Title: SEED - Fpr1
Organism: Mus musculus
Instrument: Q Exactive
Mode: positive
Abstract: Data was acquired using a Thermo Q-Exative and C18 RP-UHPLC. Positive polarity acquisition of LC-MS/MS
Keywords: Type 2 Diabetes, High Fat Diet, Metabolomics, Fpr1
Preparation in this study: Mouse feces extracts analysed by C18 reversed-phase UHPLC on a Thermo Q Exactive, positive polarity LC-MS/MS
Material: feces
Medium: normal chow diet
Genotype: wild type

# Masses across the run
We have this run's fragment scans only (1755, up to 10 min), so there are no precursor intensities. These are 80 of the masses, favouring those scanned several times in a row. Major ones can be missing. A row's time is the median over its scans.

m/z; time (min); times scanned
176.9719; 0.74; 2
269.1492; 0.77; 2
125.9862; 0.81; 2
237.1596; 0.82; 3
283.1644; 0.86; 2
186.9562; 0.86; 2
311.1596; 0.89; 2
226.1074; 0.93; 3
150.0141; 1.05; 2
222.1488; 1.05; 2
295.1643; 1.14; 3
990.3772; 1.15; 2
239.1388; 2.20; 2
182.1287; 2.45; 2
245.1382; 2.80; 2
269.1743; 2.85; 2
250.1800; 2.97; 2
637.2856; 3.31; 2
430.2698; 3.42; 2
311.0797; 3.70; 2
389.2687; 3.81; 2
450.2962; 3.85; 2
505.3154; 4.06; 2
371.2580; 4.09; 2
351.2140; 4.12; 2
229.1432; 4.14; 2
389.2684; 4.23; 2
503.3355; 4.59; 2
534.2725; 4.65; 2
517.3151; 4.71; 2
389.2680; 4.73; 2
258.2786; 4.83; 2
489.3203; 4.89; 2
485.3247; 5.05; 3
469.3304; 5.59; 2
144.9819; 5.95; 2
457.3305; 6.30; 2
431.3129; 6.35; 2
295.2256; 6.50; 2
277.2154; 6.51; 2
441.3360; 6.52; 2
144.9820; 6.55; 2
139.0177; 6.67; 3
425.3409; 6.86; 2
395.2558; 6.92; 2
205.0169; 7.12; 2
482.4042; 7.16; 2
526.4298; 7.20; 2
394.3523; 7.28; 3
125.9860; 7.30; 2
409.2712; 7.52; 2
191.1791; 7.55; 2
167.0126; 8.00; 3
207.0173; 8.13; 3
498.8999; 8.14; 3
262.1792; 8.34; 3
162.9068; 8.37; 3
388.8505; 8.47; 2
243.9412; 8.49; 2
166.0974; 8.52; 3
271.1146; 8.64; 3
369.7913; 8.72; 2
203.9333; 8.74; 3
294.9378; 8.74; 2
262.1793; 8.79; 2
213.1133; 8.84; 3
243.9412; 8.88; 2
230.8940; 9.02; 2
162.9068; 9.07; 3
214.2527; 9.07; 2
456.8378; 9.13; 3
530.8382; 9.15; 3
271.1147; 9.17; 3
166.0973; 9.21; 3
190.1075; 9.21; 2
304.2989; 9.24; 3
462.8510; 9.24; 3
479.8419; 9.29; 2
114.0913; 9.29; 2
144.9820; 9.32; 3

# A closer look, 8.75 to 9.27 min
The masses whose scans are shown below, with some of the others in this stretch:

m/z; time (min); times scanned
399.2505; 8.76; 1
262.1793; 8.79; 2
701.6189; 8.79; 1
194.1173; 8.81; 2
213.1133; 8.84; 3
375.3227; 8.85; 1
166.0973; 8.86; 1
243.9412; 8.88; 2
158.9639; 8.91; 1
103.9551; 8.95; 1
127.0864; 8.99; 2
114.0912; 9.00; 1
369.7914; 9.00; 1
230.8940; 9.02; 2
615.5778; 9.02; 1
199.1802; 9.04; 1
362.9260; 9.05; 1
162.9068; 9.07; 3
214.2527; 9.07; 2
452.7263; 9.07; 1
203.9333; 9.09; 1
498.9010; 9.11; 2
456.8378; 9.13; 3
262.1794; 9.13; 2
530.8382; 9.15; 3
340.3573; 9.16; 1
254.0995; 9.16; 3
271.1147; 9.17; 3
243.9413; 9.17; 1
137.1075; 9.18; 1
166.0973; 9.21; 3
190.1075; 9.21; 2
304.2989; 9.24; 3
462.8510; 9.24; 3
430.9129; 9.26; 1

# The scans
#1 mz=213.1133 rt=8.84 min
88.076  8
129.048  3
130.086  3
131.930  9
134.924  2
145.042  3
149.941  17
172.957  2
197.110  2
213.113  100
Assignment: Ion formula probably C12H13N4+. This scan alone may not settle the call.

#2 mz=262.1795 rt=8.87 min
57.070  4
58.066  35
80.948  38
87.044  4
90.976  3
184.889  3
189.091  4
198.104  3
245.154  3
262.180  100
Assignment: Ion formula probably C16H24NO2+. This scan alone may not settle the call. Confidence 0.90.

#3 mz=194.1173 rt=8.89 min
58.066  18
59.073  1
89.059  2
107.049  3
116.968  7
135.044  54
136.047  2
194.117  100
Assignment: Peaks explained: 135.044 C8H7O2+, 107.049 C7H7O+, 58.066 C3H8N+. [M]+ of C11H16NO2; best candidate, uncertain: (4-carboxyphenyl)methyl-trimethylazanium, C[N+](C)(C)Cc1ccc(C(=O)O)cc1. Confidence 0.57.
Possible structures for C11H16NO2 [M]+ (probability): (4-carboxyphenyl)methyl-trimethylazanium, C[N+](C)(C)Cc1ccc(C(=O)O)cc1 (57%); (3-carboxyphenyl)methyl-trimethylazanium, C[N+](C)(C)Cc1cccc(C(=O)O)c1 (6%); something else (37%)

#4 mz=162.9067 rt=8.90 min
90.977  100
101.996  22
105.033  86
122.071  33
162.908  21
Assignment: Reads as inorganic or metal-containing ion. This scan alone may not settle the call. Confidence 0.78.

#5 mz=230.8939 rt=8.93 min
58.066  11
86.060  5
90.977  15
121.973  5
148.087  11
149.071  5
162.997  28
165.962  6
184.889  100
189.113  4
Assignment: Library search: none. No confident formula. Losses from the precursor: CH2O2 to 184.889.

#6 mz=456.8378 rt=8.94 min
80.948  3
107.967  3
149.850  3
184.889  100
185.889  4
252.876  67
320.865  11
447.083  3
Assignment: Reads as inorganic or metal-containing ion. Confidence 0.80.

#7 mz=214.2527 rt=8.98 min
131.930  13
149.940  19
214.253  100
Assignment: Composition C14H32N+; not identified further. This scan alone may not settle the call.

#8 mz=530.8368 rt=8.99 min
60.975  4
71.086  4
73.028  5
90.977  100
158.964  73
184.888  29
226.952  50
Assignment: Reads as salt cluster ion (C5H9O12Cl2Na7K+). Confidence 0.85.

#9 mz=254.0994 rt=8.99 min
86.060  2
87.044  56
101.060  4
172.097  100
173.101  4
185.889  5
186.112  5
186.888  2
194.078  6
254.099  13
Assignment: Assigned ions: 194.078 C8H13NNaO3+, 186.112 C9H16NO3+, 172.097 C8H14NO3+, 87.044 C4H7O2+. [M+Na]+ of C10H17NO5; best candidate, uncertain: 2-[acetyl(2-acetyloxyethyl)amino]ethyl acetate, CC(=O)OCCN(CCOC(C)=O)C(C)=O. Confidence 0.65. Likely class: Carboxylic acids and derivatives.
Possible structures for C10H17NO5 [M+Na]+ (probability): 2-[acetyl(2-acetyloxyethyl)amino]ethyl acetate, CC(=O)OCCN(CCOC(C)=O)C(C)=O (65%); something else (35%)

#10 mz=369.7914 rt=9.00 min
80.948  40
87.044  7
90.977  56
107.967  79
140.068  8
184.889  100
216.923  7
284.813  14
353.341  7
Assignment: Reads as inorganic or metal-containing ion. Confidence 0.80.

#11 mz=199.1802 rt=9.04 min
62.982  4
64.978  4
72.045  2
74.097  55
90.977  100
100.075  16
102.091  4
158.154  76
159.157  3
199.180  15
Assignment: Ion formula probably C11H23N2O+. Confidence 0.89.

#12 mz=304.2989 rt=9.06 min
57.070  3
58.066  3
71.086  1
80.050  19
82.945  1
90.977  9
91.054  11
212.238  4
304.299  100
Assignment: Fragments: 91.054 C7H7+, 80.050 C5H6N+. [M]+ of C21H38N; a weak lead is Benzododecinium, CCCCCCCCCCCC[N+](C)(C)Cc1ccccc1 or something close to it. Confidence 0.52.

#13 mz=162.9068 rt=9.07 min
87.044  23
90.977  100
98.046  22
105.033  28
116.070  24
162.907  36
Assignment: Reads as inorganic or metal-containing ion. This scan alone may not settle the call. Confidence 0.78.

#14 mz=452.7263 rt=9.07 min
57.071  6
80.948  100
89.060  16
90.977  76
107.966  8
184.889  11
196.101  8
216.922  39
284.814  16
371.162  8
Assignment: Reads as inorganic or metal-containing ion. Confidence 0.80.

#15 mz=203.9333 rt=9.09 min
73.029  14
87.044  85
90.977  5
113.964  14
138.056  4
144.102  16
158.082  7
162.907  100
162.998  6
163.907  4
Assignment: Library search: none. No confident formula.

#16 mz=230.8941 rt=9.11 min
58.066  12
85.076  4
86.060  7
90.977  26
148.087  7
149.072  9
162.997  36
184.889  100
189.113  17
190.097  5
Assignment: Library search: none. No confident formula. Losses from the precursor: CH2O2 to 184.889.

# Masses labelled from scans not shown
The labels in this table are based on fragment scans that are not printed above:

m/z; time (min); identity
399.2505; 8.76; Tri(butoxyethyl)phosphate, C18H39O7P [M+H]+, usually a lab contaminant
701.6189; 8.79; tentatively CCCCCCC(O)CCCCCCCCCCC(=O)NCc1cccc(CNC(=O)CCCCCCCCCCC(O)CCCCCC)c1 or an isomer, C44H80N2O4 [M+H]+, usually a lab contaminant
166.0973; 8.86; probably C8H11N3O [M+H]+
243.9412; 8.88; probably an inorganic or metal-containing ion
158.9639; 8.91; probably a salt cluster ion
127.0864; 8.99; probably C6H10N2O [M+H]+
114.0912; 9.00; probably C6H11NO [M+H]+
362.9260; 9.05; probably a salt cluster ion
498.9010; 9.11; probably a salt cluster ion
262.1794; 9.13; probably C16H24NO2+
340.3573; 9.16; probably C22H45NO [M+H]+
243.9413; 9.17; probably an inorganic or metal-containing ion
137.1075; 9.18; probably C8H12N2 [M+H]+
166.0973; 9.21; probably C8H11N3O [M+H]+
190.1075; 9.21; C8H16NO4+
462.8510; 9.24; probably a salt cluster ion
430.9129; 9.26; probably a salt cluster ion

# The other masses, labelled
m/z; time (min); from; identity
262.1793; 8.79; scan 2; tentatively C16H24NO2+
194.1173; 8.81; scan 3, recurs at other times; tentatively (4-carboxyphenyl)methyl-trimethylazanium, C11H16NO2 [M]+, usually a lab contaminant (perhaps background, or a peak's tail)
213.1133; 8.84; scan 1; tentatively C12H13N4+
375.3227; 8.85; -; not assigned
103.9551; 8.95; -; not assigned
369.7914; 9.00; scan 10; probably an inorganic or metal-containing ion
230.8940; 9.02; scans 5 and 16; not assigned
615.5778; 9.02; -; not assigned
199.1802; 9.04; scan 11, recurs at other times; tentatively C11H23N2O+ (perhaps background, or a peak's tail)
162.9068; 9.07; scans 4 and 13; probably an inorganic or metal-containing ion
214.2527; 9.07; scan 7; probably C14H32N+
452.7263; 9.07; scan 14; probably an inorganic or metal-containing ion
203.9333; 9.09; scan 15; not assigned
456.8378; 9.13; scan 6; probably an inorganic or metal-containing ion
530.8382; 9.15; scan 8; probably a salt cluster ion
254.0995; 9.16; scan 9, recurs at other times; tentatively 2-[acetyl(2-acetyloxyethyl)amino]ethyl acetate, C10H17NO5 [M+Na]+, usually a lab contaminant (perhaps background, or a peak's tail)
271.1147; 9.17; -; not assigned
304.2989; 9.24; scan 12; tentatively Benzododecinium or an isomer, C21H38N [M]+, usually a lab contaminant